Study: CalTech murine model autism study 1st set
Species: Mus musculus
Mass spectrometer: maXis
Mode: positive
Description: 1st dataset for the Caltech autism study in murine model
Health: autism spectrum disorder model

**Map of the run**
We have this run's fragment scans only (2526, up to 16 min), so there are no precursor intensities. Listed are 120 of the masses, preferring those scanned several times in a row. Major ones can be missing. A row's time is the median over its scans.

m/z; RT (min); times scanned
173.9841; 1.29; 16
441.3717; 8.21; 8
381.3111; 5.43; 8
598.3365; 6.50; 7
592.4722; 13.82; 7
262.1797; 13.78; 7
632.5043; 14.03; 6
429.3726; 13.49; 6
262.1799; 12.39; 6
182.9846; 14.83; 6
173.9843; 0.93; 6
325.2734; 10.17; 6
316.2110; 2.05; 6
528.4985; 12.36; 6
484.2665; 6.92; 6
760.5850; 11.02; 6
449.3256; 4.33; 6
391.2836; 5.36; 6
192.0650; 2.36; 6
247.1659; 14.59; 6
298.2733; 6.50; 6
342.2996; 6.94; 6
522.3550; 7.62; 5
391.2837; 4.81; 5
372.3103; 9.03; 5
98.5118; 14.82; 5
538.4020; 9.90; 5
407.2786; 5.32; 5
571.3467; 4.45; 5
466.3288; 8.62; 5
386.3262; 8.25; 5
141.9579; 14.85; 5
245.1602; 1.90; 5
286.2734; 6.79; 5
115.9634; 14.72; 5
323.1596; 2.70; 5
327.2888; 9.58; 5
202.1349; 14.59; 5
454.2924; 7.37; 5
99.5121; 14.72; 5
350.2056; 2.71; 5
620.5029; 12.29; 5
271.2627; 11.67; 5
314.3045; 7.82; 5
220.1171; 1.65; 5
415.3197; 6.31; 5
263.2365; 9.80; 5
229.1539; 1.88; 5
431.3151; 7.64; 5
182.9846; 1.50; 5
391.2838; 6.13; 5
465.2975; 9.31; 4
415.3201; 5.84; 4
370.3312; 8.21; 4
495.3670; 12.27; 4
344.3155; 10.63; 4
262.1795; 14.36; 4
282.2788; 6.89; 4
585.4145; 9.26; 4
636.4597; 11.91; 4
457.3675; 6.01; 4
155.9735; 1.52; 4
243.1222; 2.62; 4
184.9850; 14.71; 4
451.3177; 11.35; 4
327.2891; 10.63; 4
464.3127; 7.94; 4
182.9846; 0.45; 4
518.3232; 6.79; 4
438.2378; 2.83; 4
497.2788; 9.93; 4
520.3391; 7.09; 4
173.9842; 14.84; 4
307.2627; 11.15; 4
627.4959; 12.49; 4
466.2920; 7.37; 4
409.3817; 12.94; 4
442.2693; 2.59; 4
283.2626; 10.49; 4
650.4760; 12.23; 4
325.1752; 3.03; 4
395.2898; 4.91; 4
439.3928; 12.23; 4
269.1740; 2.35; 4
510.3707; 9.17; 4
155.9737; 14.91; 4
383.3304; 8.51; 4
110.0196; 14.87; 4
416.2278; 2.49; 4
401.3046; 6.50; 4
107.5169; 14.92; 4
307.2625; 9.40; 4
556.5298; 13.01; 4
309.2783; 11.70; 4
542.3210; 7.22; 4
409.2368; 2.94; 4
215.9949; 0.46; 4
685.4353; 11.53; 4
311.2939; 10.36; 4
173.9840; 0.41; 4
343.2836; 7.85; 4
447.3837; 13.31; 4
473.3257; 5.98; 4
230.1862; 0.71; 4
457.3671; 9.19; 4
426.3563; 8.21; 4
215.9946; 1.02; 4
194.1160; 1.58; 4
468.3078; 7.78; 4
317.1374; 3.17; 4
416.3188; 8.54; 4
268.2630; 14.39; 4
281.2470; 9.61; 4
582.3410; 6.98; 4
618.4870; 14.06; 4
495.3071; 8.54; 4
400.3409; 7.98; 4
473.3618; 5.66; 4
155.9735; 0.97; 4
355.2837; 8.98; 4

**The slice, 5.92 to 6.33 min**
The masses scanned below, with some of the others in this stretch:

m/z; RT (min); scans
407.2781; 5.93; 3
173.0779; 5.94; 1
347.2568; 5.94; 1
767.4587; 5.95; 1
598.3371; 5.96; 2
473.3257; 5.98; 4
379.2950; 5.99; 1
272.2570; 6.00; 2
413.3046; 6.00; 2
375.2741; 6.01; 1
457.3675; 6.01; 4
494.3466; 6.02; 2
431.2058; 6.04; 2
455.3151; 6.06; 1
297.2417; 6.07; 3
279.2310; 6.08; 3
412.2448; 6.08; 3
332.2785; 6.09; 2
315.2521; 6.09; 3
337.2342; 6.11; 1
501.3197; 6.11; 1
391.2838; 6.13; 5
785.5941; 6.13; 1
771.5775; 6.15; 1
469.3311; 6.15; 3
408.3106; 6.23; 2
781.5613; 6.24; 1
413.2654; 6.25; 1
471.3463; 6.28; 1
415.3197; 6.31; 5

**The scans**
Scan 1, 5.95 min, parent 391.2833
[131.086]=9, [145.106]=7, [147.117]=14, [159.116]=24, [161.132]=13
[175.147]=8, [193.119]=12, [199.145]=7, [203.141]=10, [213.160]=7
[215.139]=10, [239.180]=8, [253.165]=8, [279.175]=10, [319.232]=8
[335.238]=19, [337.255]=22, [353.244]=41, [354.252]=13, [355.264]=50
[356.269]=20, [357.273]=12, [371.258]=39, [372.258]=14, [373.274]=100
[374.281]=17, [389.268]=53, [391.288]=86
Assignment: Precursor loses H2O to 373.274. Candidate ion formulas, none certain: C24H39O4+, score 0.94. Under C24H39O4+: fragments: 373.274 C24H37O3+, 355.264 C24H35O2+, 175.147 C13H19+, 161.132 C12H17+, 159.116 C12H15+, 147.117 C11H15+, 131.086 C10H11+. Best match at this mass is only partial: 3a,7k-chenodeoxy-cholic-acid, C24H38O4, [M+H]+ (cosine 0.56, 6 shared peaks).

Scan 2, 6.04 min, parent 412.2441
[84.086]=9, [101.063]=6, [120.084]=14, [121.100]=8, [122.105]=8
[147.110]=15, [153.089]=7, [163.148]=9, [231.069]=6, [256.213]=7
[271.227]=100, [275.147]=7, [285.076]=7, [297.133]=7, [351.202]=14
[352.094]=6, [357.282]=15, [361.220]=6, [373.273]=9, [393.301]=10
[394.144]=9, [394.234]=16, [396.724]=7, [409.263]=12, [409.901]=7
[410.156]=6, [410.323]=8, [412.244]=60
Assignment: LPE 13:0, C18H38NO7P, [M+H]+; lysophosphatidylethanolamine by its class-specific fragments.
Peak formulas, by exact mass:
  412.244 C18H39NO7P+ precursor
  394.234 C18H37NO6P+
  271.227 C16H31O3+
  163.148 C12H19+
  121.100 C9H13+

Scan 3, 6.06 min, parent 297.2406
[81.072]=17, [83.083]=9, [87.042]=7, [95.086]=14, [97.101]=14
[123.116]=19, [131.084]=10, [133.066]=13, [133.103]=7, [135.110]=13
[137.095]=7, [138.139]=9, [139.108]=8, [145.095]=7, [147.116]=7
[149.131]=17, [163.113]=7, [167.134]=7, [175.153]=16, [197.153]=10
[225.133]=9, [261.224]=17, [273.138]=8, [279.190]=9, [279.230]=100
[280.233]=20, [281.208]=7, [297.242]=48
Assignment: Tentative composition C18H33O3+. Possibly formed in the source.
Peak formulas, by exact mass:
  297.242 C18H33O3+ precursor
  279.230 C18H31O2+
  197.153 C12H21O2+
  149.131 C11H17+
  147.116 C11H15+
  137.095 C9H13O+
  123.116 C9H15+
  97.101 C7H13+
  95.086 C7H11+

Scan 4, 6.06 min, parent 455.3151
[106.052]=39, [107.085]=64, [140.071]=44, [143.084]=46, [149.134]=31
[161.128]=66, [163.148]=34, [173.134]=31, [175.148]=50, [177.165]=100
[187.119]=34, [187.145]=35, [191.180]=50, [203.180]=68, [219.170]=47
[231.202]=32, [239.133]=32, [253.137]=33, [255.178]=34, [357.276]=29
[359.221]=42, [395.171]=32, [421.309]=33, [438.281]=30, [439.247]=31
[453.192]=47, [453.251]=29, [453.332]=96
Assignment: Tentative composition C29H43O4+. Much of the strong signal is not assigned to this ion.

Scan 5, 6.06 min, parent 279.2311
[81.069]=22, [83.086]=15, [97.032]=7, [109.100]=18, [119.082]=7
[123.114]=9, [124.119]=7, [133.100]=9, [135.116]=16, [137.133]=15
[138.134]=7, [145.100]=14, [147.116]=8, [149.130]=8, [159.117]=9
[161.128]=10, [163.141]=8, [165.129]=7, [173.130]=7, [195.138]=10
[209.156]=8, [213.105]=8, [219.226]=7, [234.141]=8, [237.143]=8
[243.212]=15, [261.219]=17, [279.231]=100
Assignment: Ion formula C18H31O2+; adduct and structure open.

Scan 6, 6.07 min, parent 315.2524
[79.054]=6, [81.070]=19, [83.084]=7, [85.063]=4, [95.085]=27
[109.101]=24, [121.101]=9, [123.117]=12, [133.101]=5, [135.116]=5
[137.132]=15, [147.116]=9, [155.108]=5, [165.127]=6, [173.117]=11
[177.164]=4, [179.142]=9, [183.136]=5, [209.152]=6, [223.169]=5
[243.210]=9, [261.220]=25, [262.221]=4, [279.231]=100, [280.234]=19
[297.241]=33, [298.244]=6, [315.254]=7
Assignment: Ion formula C18H35O4+; adduct and structure open.
Peak formulas, by exact mass:
  315.254 C18H35O4+ precursor
  297.241 C18H33O3+
  279.231 C18H31O2+
  261.220 C18H29O+
  243.210 C18H27+
  173.117 C9H17O3+
  165.127 C11H17O+
  147.116 C11H15+
  137.132 C10H17+
  135.116 C10H15+
  133.101 C10H13+
  123.117 C9H15+
  121.101 C9H13+
  109.101 C8H13+
  95.085 C7H11+
  81.070 C6H9+
  79.054 C6H7+

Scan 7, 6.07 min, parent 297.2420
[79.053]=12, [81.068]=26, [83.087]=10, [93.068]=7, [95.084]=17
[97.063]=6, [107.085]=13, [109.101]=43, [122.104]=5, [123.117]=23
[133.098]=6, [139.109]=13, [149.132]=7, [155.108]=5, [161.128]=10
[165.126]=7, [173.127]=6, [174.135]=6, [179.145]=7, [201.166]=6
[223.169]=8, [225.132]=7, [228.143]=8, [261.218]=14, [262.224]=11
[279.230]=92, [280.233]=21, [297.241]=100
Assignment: Ion formula C18H33O3+; adduct and structure open. Possibly formed in the source.
Peak formulas, by exact mass:
  297.241 C18H33O3+ precursor
  279.230 C18H31O2+
  223.169 C14H23O2+
  165.126 C11H17O+
  149.132 C11H17+
  123.117 C9H15+
  109.101 C8H13+
  107.085 C8H11+
  95.084 C7H11+
  79.053 C6H7+

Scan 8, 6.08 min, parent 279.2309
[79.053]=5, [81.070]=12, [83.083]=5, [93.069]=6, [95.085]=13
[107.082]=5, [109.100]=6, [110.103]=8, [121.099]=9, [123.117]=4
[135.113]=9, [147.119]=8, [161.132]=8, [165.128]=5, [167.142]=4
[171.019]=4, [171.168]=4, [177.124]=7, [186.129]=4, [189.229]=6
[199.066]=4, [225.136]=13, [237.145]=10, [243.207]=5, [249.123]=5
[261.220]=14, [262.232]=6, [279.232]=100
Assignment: Ion formula C18H31O2+; adduct and structure open.

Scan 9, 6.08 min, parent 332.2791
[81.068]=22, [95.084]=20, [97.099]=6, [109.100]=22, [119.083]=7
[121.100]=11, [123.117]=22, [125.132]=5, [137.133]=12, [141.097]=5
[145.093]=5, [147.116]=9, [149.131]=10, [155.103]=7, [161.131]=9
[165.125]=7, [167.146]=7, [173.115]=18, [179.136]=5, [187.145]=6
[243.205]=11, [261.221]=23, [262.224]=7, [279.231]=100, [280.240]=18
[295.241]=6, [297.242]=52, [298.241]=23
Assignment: C18H38NO4+; most likely C18H34O4 as [M+NH4]+. No structure assigned.
Peak formulas, by exact mass:
  297.242 C18H33O3+
  279.231 C18H31O2+
  261.221 C18H29O+
  147.116 C11H15+
  137.133 C10H17+
  125.132 C9H17+
  123.117 C9H15+
  121.100 C9H13+
  109.100 C8H13+
  95.084 C7H11+

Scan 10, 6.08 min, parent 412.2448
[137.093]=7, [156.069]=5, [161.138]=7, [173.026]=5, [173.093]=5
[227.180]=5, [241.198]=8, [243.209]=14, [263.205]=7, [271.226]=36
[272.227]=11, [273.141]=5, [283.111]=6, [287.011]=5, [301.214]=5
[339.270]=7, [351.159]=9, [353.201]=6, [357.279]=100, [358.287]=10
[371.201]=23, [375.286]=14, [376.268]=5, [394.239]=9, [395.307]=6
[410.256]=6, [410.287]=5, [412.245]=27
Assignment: Fragments are those of a lysophosphatidylethanolamine. Mass fits LPE 13:0, C18H38NO7P, as [M+H]+.
Peak formulas, by exact mass:
  412.245 C18H39NO7P+ precursor
  271.226 C16H31O3+

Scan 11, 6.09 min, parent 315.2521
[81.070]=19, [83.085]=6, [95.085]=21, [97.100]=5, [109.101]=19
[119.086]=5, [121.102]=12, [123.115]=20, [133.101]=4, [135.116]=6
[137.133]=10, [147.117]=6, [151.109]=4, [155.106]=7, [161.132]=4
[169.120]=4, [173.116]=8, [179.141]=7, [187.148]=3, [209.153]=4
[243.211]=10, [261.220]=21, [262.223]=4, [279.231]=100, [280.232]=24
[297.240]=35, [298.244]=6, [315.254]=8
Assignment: Elutes with scan 9, and the two masses fit one molecule, C18H34O4, as [M+NH4]+ there and [M+H]+ here. That would make the ion C18H35O4+.
Peak formulas, by exact mass:
  315.254 C18H35O4+ precursor
  279.231 C18H31O2+
  261.220 C18H29O+
  243.211 C18H27+
  173.116 C9H17O3+
  155.106 C9H15O2+
  147.117 C11H15+
  137.133 C10H17+
  135.116 C10H15+
  121.102 C9H13+
  119.086 C9H11+
  109.101 C8H13+
  97.100 C7H13+
  95.085 C7H11+
  83.085 C6H11+
  81.070 C6H9+

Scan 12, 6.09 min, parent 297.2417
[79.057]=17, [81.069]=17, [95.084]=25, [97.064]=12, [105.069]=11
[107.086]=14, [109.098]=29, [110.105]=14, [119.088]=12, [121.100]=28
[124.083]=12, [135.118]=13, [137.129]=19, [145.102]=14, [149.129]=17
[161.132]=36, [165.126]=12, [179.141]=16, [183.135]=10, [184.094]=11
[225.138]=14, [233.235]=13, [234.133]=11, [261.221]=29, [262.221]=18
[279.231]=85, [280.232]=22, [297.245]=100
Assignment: Elutes with scan 9, and together they fit one molecule, C18H34O4, as [M+NH4]+ there and [M+H-H2O]+ here. Without that clue: Precursor loses H2O to 279.231, 2 H2O to 261.221. Candidate ion formulas, none certain: C18H33O3+, score 0.91. Under C18H33O3+: assigned product ions: 279.231 C18H31O2+, 261.221 C18H29O+, 165.126 C11H17O+, 161.132 C12H17+, 145.102 C11H13+, 121.100 C9H13+, 105.069 C8H9+, 81.069 C6H9+. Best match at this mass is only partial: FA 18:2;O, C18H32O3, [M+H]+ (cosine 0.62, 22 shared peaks).

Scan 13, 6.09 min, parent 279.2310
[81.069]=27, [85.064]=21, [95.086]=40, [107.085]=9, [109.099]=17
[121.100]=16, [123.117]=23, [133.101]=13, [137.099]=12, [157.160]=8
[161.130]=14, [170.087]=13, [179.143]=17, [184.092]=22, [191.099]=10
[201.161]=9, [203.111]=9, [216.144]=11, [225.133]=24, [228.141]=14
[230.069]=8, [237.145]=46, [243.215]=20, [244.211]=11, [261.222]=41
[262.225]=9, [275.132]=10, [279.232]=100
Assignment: Ion formula C18H31O2+; adduct and structure open.

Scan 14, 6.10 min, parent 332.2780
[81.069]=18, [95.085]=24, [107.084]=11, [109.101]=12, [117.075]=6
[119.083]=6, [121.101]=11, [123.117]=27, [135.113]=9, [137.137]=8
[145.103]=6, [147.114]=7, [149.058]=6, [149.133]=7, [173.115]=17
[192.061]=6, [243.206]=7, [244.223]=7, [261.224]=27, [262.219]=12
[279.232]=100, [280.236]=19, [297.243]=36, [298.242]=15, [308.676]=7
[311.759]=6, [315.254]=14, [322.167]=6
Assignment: Tentative composition C18H38NO4+.
Peak formulas, by exact mass:
  315.254 C18H35O4+
  297.243 C18H33O3+
  279.232 C18H31O2+
  149.133 C11H17+
  123.117 C9H15+
  121.101 C9H13+
  109.101 C8H13+
  95.085 C7H11+
  81.069 C6H9+

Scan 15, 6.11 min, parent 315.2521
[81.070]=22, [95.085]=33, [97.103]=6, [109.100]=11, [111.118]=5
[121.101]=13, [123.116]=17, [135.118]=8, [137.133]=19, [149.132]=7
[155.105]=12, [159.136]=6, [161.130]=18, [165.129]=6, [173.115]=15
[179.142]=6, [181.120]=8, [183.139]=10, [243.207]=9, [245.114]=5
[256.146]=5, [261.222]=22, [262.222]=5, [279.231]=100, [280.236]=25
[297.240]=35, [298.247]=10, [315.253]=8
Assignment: Appears at about the same time as scan 9, and the two masses fit one molecule, C18H34O4, as [M+NH4]+ there and [M+H]+ here. That would make the ion C18H35O4+.
Peak formulas, by exact mass:
  315.253 C18H35O4+ precursor
  279.231 C18H31O2+
  261.222 C18H29O+
  149.132 C11H17+
  137.133 C10H17+
  123.116 C9H15+
  121.101 C9H13+
  109.100 C8H13+
  95.085 C7H11+
  81.070 C6H9+

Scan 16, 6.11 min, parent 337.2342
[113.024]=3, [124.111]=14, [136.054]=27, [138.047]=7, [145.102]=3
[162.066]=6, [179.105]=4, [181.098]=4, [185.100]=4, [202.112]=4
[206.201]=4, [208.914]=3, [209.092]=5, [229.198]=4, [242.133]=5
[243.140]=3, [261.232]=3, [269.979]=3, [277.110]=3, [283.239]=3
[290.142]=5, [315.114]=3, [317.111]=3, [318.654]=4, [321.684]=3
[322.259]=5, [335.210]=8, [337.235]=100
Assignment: Comes out with scan 9, and the two masses fit one molecule, C18H34O4, as [M+NH4]+ there and [M+Na]+ here. The ion is then C18H34NaO4+.

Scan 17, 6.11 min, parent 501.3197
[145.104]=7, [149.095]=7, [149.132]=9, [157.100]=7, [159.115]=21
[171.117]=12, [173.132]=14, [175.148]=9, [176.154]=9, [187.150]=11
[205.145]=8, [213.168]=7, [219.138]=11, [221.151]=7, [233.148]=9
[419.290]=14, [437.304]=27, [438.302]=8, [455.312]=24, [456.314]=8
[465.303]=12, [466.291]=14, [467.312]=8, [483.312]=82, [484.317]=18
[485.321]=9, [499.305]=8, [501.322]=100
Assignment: Ion formula C30H45O6+; adduct and structure open.
Peak formulas, by exact mass:
  501.322 C30H45O6+ precursor
  483.312 C30H43O5+
  455.312 C29H43O4+
  437.304 C29H41O3+
  219.138 C14H19O2+
  175.148 C13H19+
  173.132 C13H17+
  171.117 C13H15+
  149.132 C11H17+
  149.095 C10H13O+

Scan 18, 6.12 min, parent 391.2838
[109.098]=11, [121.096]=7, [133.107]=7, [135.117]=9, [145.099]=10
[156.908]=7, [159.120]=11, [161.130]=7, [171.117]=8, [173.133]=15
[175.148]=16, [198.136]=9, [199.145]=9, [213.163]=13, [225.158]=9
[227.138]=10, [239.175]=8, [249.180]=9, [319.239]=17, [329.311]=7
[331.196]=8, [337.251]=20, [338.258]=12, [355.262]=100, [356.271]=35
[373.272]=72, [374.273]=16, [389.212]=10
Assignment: Tentatively 3a,7k-chenodeoxy-cholic-acid, CC(CCC(=O)O)C1CCC2C3C(=O)CC4CC(O)CCC4(C)C3CCC12C or a related isomer (C24H38O4, [M+H]+). Class: Steroids and steroid derivatives.
Possible structures for C24H38O4 [M+H]+ (probability):
  3a,7k-chenodeoxy-cholic-acid, CC(CCC(=O)O)C1CCC2C3C(=O)CC4CC(O)CCC4(C)C3CCC12C: 25%
  CC(CCC(=O)O)C1CCC2C3CC(=O)C4CC(O)CCC4(C)C3CCC12C: 12%
  3beta-Hydroxy-11-oxo-5beta-cholan-24-oic Acid, CC(CCC(=O)O)C1CCC2C3CCC4CC(O)CCC4(C)C3C(=O)CC12C: 6%
  7alpha-hydroxy-3-oxo-5beta-cholan-24-oate, CC(CCC(=O)O)C1CCC2C3C(O)CC4CC(=O)CCC4(C)C3CCC12C: 3%
  none of these: 54%
Peak formulas, by exact mass:
  373.272 C24H37O3+
  356.271 C24H36O2+•
  355.262 C24H35O2+
  337.251 C24H33O+
  213.163 C16H21+
  175.148 C13H19+
  173.133 C13H17+
  171.117 C13H15+
  135.117 C10H15+

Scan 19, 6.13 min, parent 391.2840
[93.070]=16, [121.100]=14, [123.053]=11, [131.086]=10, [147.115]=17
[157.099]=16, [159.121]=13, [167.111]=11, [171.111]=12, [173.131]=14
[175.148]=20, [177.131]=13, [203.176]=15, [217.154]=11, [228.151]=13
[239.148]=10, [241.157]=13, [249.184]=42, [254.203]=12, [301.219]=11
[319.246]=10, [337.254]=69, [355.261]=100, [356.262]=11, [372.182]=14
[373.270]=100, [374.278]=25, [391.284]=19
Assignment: Ion formula C24H39O4+; adduct and structure open.

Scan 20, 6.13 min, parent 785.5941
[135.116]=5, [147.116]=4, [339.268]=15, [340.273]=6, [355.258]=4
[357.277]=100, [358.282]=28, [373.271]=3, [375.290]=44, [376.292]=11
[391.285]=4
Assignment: Ion formula C48H81O8+; adduct and structure open. Class: Steroids and steroid derivatives.
Peak formulas, by exact mass:
  391.285 C24H39O4+
  375.290 C24H39O3+
  357.277 C24H37O2+
  339.268 C24H35O+
  147.116 C11H15+
  135.116 C10H15+

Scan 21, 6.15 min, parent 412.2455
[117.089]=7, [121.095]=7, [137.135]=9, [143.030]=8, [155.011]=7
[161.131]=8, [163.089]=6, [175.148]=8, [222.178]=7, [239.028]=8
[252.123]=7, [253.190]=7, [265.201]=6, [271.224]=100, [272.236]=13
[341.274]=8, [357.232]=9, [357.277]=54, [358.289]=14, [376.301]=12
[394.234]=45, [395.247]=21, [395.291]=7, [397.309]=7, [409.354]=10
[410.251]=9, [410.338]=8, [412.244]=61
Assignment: [M+H]+ of LPE 13:0, C18H38NO7P (rule-based lipid annotation). Branching and the place of the chain on the backbone are not determined.
Peak formulas, by exact mass:
  412.244 C18H39NO7P+ precursor
  394.234 C18H37NO6P+
  175.148 C13H19+
  161.131 C12H17+
  155.011 C3H8O5P+

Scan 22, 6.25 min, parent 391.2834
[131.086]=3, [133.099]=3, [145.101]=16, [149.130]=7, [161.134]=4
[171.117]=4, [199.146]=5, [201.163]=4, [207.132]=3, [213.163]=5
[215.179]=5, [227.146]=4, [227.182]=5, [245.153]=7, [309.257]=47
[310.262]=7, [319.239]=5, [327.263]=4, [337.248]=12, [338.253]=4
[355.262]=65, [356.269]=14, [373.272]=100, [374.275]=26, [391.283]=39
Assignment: [M+H]+ of C24H38O4. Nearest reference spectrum 12-Ketolithocholic acid, CC(CCC(=O)O)C1CCC2C3CCC4CC(O)CCC4(C)C3CC(=O)C12C; the fit is partial, so an isomer is as likely. Belongs to Lipids and lipid-like molecules > Steroids and steroid derivatives.
Peak formulas, by exact mass:
  391.283 C24H39O4+ precursor
  373.272 C24H37O3+
  356.269 C24H36O2+•
  355.262 C24H35O2+
  309.257 C23H33+
  245.153 C16H21O2+
  215.179 C16H23+
  213.163 C16H21+
  201.163 C15H21+
  145.101 C11H13+

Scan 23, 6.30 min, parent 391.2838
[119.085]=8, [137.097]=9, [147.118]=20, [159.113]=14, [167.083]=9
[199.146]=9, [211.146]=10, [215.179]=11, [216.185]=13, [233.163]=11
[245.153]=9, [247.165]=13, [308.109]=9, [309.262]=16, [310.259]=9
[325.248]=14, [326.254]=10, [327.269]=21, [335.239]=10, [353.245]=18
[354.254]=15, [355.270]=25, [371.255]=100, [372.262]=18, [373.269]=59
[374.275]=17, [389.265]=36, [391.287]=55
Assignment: Small ions: 137.097 C9H13O+, 119.085 C9H11+.

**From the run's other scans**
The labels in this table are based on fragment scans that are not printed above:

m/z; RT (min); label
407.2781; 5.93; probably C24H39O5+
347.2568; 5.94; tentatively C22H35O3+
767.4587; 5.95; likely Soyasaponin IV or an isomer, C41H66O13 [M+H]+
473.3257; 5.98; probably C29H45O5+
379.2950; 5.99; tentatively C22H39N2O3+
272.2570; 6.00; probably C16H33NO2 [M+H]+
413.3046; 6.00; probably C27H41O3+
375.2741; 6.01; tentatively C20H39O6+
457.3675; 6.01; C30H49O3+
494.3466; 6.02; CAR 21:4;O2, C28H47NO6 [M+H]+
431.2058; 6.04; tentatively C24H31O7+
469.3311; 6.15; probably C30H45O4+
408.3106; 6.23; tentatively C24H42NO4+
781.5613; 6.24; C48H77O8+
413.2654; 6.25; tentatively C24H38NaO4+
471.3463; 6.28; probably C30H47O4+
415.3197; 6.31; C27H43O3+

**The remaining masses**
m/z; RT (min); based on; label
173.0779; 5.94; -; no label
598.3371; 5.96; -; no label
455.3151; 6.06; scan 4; tentatively C29H43O4+ (the spectrum may be mixed)
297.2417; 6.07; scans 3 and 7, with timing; probably [M+H-H2O]+ of the molecule that gives 332.2785 (C18H34O4)
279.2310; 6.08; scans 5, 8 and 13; probably C18H31O2+
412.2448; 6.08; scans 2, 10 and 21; LPE 13:0, C18H38NO7P [M+H]+
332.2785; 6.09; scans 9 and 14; probably C18H34O4 [M+NH4]+
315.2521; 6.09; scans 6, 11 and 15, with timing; probably [M+H]+ of the molecule that gives 332.2785 (C18H34O4)
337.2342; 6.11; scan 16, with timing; probably [M+Na]+ of the molecule that gives 332.2785 (C18H34O4)
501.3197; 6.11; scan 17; C30H45O6+
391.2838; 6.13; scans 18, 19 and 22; tentatively 3a,7k-chenodeoxy-cholic-acid or an isomer, C24H38O4 [M+H]+
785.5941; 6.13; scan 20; C48H81O8+
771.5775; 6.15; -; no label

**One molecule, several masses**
- At 6.09 min, 4 masses probably come from one molecule, C18H34O4: 332.2785 [M+NH4]+, 315.2521 [M+H]+, 337.2342 [M+Na]+ and 297.2417 [M+H-H2O]+.